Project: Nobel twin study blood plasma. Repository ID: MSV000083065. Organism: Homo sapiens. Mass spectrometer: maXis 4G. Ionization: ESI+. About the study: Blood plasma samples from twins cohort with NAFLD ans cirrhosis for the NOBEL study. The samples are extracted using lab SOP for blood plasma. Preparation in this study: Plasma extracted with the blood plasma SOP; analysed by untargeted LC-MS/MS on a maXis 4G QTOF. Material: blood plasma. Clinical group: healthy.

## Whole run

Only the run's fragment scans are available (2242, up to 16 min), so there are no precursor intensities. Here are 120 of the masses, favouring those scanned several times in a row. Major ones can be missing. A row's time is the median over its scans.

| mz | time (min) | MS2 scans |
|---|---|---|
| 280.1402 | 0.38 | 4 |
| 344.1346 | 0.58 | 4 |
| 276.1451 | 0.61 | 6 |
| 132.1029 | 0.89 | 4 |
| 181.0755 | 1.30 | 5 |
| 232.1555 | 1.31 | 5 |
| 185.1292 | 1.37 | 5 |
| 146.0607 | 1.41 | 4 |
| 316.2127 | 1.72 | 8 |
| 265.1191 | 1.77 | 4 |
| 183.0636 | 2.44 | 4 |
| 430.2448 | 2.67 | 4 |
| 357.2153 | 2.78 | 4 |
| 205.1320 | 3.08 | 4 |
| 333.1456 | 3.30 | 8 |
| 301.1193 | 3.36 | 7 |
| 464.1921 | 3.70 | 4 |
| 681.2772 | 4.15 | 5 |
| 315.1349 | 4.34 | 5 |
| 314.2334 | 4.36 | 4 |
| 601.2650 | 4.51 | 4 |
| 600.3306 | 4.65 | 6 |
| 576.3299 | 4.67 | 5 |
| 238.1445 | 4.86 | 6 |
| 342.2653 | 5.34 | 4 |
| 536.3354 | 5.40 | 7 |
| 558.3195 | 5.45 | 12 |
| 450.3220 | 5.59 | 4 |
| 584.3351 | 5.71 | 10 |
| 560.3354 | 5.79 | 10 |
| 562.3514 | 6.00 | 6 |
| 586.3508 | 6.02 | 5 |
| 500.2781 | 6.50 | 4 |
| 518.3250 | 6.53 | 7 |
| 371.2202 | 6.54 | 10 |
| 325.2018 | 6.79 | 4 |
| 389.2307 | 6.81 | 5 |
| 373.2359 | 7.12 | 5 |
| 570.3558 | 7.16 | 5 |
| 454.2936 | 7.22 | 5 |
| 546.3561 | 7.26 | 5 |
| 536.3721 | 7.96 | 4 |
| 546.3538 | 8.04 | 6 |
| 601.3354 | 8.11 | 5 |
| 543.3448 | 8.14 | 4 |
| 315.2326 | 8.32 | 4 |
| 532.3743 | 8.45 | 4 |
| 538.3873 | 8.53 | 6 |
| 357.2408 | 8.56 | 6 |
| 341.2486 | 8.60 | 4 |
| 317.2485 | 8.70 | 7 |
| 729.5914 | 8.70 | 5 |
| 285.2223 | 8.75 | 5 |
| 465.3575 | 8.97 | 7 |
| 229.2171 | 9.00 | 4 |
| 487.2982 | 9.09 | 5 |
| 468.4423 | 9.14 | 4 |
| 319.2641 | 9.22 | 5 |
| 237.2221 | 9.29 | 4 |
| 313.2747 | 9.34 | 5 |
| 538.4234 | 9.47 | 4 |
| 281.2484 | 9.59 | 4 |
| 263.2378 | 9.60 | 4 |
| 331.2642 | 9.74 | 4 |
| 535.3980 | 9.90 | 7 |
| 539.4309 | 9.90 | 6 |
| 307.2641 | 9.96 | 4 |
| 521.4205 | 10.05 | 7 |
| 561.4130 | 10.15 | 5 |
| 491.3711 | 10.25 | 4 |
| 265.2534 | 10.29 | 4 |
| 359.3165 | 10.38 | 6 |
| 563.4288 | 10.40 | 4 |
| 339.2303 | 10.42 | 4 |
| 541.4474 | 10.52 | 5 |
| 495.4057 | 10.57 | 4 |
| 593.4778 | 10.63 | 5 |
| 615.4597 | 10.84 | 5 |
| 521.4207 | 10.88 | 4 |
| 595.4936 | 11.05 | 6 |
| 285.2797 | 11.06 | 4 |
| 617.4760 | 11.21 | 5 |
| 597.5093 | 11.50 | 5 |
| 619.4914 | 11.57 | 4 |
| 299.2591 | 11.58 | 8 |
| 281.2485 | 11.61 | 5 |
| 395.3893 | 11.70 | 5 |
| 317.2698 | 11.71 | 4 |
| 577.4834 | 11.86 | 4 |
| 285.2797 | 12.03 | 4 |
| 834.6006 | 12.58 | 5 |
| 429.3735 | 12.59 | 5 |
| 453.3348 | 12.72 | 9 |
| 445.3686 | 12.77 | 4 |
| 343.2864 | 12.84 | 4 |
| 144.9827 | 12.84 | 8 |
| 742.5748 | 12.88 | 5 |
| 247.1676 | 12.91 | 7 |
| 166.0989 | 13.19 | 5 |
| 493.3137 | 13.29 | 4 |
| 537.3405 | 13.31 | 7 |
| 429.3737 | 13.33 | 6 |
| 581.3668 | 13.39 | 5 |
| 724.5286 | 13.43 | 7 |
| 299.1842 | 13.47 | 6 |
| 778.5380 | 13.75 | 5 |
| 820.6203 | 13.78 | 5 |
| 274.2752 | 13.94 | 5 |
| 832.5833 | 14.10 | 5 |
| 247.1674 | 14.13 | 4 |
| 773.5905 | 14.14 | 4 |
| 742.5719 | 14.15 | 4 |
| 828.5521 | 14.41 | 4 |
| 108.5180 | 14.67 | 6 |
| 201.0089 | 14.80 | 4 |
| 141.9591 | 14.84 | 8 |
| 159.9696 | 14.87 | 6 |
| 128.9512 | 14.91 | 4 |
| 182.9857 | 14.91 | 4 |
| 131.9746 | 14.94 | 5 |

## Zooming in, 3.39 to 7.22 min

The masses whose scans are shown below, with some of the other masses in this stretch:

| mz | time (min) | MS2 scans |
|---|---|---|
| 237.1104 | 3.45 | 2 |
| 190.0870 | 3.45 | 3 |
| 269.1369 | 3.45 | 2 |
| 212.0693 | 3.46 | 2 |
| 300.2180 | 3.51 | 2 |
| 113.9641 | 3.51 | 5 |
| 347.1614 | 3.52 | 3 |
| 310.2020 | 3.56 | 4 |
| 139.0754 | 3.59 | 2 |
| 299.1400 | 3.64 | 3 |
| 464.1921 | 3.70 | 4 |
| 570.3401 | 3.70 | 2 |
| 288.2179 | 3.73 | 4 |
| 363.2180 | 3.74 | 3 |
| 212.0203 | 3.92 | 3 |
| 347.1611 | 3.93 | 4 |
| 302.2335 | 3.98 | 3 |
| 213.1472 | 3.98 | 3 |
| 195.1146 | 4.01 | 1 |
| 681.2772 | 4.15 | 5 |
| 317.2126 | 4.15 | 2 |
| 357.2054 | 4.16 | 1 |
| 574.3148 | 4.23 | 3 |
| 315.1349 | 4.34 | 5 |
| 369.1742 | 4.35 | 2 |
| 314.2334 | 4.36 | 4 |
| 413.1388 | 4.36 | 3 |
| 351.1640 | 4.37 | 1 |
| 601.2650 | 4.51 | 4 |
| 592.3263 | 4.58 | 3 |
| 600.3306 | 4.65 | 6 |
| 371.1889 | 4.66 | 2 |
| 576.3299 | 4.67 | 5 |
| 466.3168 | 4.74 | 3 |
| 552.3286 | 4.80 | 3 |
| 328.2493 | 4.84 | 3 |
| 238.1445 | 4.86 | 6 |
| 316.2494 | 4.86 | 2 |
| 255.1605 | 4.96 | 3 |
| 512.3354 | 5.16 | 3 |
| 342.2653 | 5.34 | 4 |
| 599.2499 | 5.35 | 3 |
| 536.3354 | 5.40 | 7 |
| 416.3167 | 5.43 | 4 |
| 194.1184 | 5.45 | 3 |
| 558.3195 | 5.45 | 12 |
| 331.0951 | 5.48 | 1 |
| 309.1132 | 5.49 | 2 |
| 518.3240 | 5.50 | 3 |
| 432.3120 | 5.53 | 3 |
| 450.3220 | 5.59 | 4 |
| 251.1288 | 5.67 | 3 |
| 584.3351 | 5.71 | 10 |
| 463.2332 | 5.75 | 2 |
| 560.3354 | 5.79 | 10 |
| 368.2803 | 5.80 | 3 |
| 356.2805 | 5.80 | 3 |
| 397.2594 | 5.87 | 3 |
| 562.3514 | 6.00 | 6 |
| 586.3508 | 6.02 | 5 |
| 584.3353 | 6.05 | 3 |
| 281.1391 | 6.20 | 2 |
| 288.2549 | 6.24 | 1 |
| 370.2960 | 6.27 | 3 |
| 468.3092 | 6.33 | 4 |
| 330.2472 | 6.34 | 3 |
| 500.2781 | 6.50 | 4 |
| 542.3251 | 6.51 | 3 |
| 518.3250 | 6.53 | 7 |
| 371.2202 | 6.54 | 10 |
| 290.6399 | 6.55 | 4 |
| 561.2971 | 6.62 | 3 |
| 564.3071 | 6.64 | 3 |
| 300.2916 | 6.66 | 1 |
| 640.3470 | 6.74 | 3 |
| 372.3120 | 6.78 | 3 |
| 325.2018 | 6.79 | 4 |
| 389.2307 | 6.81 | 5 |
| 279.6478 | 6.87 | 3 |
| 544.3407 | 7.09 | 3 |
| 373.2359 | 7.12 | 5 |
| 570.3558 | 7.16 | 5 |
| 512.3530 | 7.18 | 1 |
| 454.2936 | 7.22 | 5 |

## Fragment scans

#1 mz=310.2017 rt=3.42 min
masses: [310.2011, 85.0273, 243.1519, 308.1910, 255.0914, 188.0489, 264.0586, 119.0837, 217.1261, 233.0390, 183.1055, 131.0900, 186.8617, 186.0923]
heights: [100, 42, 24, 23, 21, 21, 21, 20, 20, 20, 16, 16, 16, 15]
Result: Ion formula C17H28NO4+; adduct and structure open. Some main peaks are unassigned, so the spectrum may be mixed.

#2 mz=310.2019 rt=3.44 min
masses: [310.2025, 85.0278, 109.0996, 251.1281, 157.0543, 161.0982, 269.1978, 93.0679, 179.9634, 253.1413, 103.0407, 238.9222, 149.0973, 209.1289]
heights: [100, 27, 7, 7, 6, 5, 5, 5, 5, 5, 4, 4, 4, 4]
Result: Tentative composition C17H28NO4+.

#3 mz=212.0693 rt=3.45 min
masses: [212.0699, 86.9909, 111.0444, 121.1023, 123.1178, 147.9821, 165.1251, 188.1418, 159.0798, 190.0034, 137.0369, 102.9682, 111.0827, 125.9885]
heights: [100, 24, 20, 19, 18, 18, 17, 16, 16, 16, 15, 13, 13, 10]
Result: Ion formula C11H11NNaO2+; adduct and structure open. Another ion of the same compound would help confirm this.

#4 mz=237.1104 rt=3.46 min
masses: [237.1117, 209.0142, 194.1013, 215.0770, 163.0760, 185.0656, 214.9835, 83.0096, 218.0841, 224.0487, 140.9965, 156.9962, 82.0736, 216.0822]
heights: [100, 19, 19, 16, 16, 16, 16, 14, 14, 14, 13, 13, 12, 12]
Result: Tentative composition C11H18NaO4+. This scan alone may not settle the call. Some main peaks are unassigned, so the spectrum may be mixed.

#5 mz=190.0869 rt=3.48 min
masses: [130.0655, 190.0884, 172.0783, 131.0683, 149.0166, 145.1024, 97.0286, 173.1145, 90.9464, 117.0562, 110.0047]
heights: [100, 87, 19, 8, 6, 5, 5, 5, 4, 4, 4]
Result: Precursor loses C2H4O2 to 130.0655. Formula candidates: C11H12NO2+, score 0.64. The first would be C11H11NO2 as [M+H]+. If C11H12NO2+: assigned product ions: 130.0655 C9H8N+, 97.0286 C5H5O2+. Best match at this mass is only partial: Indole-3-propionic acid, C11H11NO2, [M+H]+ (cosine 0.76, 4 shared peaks).

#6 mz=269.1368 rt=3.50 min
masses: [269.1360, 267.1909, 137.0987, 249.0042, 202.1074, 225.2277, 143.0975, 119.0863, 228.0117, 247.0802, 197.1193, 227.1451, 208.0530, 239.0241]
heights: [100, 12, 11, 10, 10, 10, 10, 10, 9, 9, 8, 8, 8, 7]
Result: Ion formula C12H22NaO5+; adduct and structure open. Another ion of the same compound would help confirm this.

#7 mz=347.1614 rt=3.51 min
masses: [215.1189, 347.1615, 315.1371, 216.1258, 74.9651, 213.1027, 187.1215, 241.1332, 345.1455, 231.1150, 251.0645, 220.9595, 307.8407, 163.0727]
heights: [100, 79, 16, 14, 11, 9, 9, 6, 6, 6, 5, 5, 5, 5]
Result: Ion C18H23N2O5+, likely [M+H]+ of C18H22N2O5; structure open. Confidence 0.76.
Assigned peaks:
163.0727 C5H11N2O4+
213.1027 C13H13N2O+
215.1189 C13H15N2O+
216.1258 C13H16N2O+•
231.1150 C13H15N2O2+
241.1332 C15H17N2O+
315.1371 C17H19N2O4+ (loss of CH4O)
347.1615 C18H23N2O5+ precursor

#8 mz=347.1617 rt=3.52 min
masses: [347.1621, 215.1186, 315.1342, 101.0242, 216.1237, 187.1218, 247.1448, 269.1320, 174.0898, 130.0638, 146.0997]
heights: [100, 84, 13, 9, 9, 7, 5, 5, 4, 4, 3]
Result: Ion C18H23N2O5+, likely [M+H]+ of C18H22N2O5; structure open. Confidence 0.87.
Assigned peaks:
101.0242 C4H5O3+
215.1186 C13H15N2O+
247.1448 C14H19N2O2+
315.1342 C17H19N2O4+ (loss of CH4O)
347.1621 C18H23N2O5+ precursor

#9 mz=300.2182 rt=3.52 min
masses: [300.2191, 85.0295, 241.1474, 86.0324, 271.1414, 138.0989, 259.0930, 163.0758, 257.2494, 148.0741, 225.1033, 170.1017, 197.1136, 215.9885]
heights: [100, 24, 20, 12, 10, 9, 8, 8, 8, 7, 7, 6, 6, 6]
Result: Tentative composition C16H30NO4+.

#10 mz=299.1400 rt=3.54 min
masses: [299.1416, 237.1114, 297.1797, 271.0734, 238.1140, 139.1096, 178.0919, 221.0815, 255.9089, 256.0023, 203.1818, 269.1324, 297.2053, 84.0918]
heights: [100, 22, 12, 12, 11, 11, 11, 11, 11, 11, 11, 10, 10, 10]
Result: Tentative composition C17H19N2O3+. This scan alone may not settle the call.

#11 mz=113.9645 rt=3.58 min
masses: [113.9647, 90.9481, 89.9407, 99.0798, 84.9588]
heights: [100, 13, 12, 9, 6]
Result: Reads as iron adduct ion (FeC2H4NO+). This scan alone may not settle the call. Confidence 0.93.

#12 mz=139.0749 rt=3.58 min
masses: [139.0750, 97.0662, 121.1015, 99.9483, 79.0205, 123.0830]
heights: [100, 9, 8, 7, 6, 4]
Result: Tentative composition C8H11O2+.

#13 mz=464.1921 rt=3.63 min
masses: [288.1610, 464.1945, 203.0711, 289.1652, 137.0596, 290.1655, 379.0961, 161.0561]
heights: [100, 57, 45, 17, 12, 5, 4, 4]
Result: Ion C23H30NO9+, likely [M+H]+ of C23H29NO9; structure open. Confidence 0.94.
Possible structures for C23H29NO9 [M+H]+ (probability):
21% COc1cc(C=CC=CC(=O)N2CCCCC2)ccc1OC1OC(C(=O)O)C(O)C(O)C1O (in silico)
3% COc1ccc(C=CC=CC(=O)N2CCCCC2)cc1OC1OC(C(=O)O)C(O)C(O)C1O (in silico)
76% not listed
Assigned peaks:
137.0596 C8H9O2+
203.0711 C12H11O3+
288.1610 C17H22NO3+
464.1945 C23H30NO9+ precursor

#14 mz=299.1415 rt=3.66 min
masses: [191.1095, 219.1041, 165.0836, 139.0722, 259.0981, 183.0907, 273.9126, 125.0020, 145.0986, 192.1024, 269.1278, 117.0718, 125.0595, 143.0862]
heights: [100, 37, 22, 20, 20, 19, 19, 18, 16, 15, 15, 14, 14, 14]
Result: Tentative composition C17H19N2O3+. This scan alone may not settle the call. Some main peaks are unassigned, so the spectrum may be mixed.

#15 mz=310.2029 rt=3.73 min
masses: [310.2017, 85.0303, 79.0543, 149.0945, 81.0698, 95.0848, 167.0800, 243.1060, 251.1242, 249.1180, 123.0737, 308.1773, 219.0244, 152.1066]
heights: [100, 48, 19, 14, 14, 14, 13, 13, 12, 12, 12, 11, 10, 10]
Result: Tentative composition C17H28NO4+.

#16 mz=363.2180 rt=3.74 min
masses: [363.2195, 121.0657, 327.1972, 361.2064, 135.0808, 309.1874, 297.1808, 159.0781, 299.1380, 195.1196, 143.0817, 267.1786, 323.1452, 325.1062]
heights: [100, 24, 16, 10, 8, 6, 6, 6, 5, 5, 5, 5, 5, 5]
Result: Ion C21H31O5+, likely [M+H]+ of C21H30O5; structure open.

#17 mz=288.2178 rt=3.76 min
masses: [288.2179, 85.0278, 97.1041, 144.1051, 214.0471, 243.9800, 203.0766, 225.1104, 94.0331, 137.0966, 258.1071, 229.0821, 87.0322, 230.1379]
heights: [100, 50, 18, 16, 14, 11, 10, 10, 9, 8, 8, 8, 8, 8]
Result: Ion formula C15H30NO4+; adduct and structure open.

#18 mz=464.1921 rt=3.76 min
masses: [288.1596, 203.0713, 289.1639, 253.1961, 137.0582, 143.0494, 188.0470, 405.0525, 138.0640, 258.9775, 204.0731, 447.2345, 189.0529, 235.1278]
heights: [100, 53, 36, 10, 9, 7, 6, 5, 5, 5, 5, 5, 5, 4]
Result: Ion C23H30NO9+, likely [M+H]+ of C23H29NO9; structure open. Confidence 0.92.
Possible structures for C23H29NO9 [M+H]+ (probability):
19% COc1cc(C=CC=CC(=O)N2CCCCC2)ccc1OC1OC(C(=O)O)C(O)C(O)C1O (in silico)
81% not listed
Assigned peaks:
143.0494 C10H7O+
203.0713 C12H11O3+
253.1961 C19H25+
288.1596 C17H22NO3+

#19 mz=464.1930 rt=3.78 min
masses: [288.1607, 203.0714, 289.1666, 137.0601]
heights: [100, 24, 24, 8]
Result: Ion C23H30NO9+, likely [M+H]+ of C23H29NO9; structure open. Confidence 0.93.
Possible structures for C23H29NO9 [M+H]+ (probability):
21% COc1cc(C=CC=CC(=O)N2CCCCC2)ccc1OC1OC(C(=O)O)C(O)C(O)C1O (in silico)
3% COc1ccc(C=CC=CC(=O)N2CCCCC2)cc1OC1OC(C(=O)O)C(O)C(O)C1O (in silico)
76% not listed
Assigned peaks:
137.0601 C8H9O2+
203.0714 C12H11O3+
288.1607 C17H22NO3+

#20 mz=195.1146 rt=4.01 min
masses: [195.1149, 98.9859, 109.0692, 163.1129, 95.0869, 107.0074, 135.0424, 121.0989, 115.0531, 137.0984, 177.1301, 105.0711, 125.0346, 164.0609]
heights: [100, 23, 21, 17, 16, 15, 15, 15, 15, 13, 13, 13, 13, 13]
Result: Tentative composition C8H20O3P+. This spectrum alone may not be enough to confirm it.

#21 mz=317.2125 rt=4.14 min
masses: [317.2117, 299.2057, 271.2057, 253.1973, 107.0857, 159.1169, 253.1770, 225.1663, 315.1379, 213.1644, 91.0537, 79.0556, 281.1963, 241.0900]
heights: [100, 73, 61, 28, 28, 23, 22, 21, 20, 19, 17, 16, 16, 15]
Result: Ion formula C20H29O3+; adduct and structure open.

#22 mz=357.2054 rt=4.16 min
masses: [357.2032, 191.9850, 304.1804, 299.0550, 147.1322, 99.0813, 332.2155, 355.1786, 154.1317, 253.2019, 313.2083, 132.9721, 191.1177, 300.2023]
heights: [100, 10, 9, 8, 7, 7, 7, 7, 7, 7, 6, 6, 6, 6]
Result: Small ions: 99.0813 C6H11O+.

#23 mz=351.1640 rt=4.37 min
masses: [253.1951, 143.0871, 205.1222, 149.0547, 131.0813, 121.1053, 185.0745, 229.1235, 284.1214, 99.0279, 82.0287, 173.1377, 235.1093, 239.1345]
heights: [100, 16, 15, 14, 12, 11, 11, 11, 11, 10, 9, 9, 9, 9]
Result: Tentative composition C19H27O4S+. Confidence 0.86.
Assigned peaks:
143.0871 C11H11+
205.1222 C13H17O2+
229.1235 C15H17O2+
253.1951 C19H25+ (loss of H2O4S)

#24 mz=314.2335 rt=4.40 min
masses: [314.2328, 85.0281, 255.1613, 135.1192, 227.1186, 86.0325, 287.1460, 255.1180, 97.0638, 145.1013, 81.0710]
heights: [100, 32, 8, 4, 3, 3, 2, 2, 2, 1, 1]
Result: Ion formula C17H32NO4+; adduct and structure open. Confidence 1.00.
Assigned peaks:
81.0710 C6H9+
85.0281 C4H5O2+
145.1013 C11H13+
255.1613 C14H23O4+ (loss of C3H9N)
314.2328 C17H32NO4+ precursor

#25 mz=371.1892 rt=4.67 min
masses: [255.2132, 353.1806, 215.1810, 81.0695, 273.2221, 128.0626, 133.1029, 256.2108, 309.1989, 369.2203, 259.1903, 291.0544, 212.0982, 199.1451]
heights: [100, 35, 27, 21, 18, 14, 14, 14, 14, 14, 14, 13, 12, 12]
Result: Ion formula C19H31O5S+; adduct and structure open. Confidence 0.90.
Assigned peaks:
81.0695 C6H9+
128.0626 C10H8+•
215.1810 C16H23+
255.2132 C16H31S+
259.1903 C14H27O4+
273.2221 C19H29O+ (loss of H2O4S)
353.1806 C19H29O4S+ (loss of H2O)

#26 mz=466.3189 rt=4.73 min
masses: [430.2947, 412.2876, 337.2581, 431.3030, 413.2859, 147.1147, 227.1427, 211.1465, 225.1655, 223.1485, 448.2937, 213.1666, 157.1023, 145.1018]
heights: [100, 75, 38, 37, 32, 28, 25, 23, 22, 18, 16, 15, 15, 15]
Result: Ion formula C26H44NO6+; adduct and structure open. Confidence 0.99. Likely class: Steroids and steroid derivatives.
Assigned peaks:
145.1018 C11H13+
157.1023 C12H13+
223.1485 C17H19+
225.1655 C17H21+
227.1427 C16H19O+
337.2581 C17H37O6+
412.2876 C26H38NO3+ (loss of 3 H2O)
430.2947 C26H40NO4+ (loss of 2 H2O)
431.3030 C26H41NO4+•

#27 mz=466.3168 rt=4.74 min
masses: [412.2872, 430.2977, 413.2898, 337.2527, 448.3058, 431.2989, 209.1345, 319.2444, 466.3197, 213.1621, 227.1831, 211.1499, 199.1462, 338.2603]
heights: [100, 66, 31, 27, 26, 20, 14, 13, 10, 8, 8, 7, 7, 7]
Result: Putatively glycocholic acid (C26H43NO6, [M+H]+): CC(CCC(=O)NCC(=O)O)C1CCC2C3C(O)CC4CC(O)CCC4(C)C3CC(O)C12C.
Assigned peaks:
209.1345 C16H17+
211.1499 C16H19+
319.2444 C24H31+
337.2527 C24H33O+
412.2872 C26H38NO3+ (loss of 3 H2O)
430.2977 C26H40NO4+ (loss of 2 H2O)
448.3058 C26H42NO5+ (loss of H2O)
466.3197 C26H44NO6+ precursor

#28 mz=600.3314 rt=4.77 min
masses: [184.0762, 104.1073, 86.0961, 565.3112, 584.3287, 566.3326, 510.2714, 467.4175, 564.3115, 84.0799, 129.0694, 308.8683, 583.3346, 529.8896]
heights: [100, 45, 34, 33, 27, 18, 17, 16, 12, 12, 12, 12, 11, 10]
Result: Ion formula C30H51NO9P+; adduct and structure open. Confidence 0.91.
Assigned peaks:
86.0961 C5H12N+
104.1073 C5H14NO+
129.0694 C10H9+
184.0762 C12H10NO+
564.3115 C30H47NO7P+ (loss of 2 H2O)

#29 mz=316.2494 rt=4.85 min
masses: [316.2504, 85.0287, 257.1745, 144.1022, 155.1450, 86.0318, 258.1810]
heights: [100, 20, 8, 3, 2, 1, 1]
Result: Fragments are those of a acylcarnitine. Mass fits CAR 10:0, C17H33NO4, as [M+H]+.
Assigned peaks:
85.0287 C4H5O2+
144.1022 C7H14NO2+
257.1745 C14H25O4+ (loss of C3H9N)
316.2504 C17H34NO4+ precursor

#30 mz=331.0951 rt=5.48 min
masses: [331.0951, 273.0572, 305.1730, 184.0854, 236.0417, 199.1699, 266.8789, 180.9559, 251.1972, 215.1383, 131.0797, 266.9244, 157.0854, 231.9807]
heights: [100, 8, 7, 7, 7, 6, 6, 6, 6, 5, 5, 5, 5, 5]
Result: Tentative composition C19H16NaO4+.

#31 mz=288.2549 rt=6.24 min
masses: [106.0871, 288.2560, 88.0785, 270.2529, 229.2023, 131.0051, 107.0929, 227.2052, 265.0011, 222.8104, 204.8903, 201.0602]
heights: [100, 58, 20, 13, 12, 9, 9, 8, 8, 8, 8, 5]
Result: Likely Lauryl diethanolamide, CCCCCCCCCCCC(=O)N(CCO)CCO or a close isomer (C16H33NO3, [M+H]+). This scan alone may not settle the call. Confidence 0.81.
Possible structures for C16H33NO3 [M+H]+ (probability):
32% Lauryl diethanolamide, CCCCCCCCCCCC(=O)N(CCO)CCO
68% not listed
Assigned peaks:
106.0871 C4H12NO2+
288.2560 C16H34NO3+ precursor

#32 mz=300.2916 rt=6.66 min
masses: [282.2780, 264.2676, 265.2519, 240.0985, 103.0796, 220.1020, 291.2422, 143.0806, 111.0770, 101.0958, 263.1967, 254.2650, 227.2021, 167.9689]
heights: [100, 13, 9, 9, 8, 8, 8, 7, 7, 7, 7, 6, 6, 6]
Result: Ion formula C18H38NO2+; adduct and structure open.

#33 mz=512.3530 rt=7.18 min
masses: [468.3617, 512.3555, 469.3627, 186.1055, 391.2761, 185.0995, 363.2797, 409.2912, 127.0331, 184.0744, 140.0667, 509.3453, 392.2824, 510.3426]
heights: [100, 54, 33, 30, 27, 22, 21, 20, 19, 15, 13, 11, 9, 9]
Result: Precursor loses CO2 to 468.3617.

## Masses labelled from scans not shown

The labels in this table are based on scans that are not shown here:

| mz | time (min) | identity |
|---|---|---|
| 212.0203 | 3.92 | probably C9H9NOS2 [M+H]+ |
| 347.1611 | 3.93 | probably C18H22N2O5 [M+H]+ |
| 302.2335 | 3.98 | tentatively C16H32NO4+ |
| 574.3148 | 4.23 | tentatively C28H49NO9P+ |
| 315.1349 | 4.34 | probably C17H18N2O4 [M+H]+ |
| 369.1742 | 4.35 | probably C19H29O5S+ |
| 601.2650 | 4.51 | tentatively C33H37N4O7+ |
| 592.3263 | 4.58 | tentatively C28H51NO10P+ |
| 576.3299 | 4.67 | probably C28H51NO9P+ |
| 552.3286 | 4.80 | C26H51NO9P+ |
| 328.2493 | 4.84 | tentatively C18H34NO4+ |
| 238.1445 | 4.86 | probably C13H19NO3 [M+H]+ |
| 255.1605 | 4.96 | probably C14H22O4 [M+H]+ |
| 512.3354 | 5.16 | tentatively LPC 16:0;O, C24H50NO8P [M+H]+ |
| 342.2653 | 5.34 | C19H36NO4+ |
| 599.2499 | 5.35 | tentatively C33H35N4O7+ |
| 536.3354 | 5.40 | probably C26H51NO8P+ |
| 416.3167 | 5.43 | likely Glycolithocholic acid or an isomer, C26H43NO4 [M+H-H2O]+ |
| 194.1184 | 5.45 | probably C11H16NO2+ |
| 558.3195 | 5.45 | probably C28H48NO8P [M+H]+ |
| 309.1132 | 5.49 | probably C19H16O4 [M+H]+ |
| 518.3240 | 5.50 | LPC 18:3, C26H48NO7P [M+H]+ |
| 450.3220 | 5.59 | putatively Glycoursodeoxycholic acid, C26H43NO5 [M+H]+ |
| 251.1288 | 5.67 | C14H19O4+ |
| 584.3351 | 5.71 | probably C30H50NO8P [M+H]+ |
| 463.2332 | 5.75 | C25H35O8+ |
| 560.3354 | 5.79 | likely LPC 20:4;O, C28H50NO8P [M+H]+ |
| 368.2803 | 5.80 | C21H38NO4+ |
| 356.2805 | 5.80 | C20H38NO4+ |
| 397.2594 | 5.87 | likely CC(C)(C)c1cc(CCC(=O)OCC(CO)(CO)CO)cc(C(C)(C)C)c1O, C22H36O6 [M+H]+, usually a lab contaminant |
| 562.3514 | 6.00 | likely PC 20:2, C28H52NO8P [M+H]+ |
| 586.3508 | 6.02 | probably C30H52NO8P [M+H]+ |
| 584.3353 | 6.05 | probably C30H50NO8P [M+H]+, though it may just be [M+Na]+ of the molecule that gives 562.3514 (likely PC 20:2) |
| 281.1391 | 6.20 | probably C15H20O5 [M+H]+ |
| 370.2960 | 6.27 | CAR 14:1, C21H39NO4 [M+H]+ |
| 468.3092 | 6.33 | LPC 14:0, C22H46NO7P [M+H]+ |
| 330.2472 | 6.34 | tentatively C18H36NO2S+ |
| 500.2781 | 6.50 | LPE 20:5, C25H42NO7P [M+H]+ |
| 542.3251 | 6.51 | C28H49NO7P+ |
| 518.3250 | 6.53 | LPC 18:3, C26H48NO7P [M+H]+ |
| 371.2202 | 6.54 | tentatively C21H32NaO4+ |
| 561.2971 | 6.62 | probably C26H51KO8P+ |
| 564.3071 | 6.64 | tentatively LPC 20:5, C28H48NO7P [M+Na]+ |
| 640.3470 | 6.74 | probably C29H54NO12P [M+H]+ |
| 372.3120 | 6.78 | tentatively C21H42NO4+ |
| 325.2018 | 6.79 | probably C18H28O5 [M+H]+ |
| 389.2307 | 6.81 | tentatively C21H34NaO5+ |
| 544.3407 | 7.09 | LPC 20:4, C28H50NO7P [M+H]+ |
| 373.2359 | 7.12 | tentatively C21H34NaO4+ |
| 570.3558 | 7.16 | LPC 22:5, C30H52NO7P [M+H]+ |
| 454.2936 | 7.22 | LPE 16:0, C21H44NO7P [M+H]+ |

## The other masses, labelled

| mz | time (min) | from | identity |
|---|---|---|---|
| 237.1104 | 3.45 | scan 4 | tentatively C11H18NaO4+ (the spectrum may be mixed) |
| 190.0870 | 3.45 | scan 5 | unknown |
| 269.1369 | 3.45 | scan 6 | probably C12H22NaO5+ |
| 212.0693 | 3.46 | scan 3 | probably C11H11NNaO2+ |
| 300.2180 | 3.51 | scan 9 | tentatively C16H30NO4+ |
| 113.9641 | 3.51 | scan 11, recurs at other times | probably an iron adduct ion (perhaps background, or a peak's tail) |
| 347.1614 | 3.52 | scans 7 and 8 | probably C18H22N2O5 [M+H]+ |
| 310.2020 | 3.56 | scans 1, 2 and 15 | probably C17H28NO4+ (the spectrum may be mixed) |
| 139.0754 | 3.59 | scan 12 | tentatively C8H11O2+ |
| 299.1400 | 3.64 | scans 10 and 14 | tentatively C17H19N2O3+ |
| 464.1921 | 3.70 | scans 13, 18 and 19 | probably C23H29NO9 [M+H]+ |
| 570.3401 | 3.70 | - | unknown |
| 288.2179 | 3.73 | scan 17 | probably C15H30NO4+ |
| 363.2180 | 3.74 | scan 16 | probably C21H30O5 [M+H]+ |
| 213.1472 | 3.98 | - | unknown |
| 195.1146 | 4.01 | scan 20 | tentatively C8H20O3P+ |
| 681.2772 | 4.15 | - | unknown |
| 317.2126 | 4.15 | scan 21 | probably C20H29O3+ |
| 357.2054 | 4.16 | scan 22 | unknown |
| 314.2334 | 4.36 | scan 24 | C17H32NO4+ |
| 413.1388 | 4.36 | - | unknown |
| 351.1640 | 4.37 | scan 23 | tentatively C19H27O4S+ |
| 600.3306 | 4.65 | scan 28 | C30H51NO9P+ |
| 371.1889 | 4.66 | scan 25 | C19H31O5S+ |
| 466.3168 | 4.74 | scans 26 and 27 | putatively glycocholic acid, C26H43NO6 [M+H]+ |
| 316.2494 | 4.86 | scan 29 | CAR 10:0, C17H33NO4 [M+H]+ |
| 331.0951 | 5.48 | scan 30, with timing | probably [M+Na]+ of the molecule that gives 309.1132 (C19H16O4) |
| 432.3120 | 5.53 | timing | probably [M+H-H2O]+ of the molecule that gives 450.3220 (putatively Glycoursodeoxycholic acid) |
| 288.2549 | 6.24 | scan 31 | likely Lauryl diethanolamide or an isomer, C16H33NO3 [M+H]+, usually a lab contaminant |
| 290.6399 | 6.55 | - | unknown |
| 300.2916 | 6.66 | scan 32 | probably C18H38NO2+ |
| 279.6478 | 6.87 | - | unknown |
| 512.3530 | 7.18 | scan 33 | unknown |

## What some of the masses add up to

- At 5.49 min, 2 masses probably come from one molecule, C19H16O4: 309.1132 [M+H]+ and 331.0951 [M+Na]+.
- At 5.59 min, 2 masses probably come from one molecule, putatively Glycoursodeoxycholic acid (C26H43NO5): 450.3220 [M+H]+ and 432.3120 [M+H-H2O]+.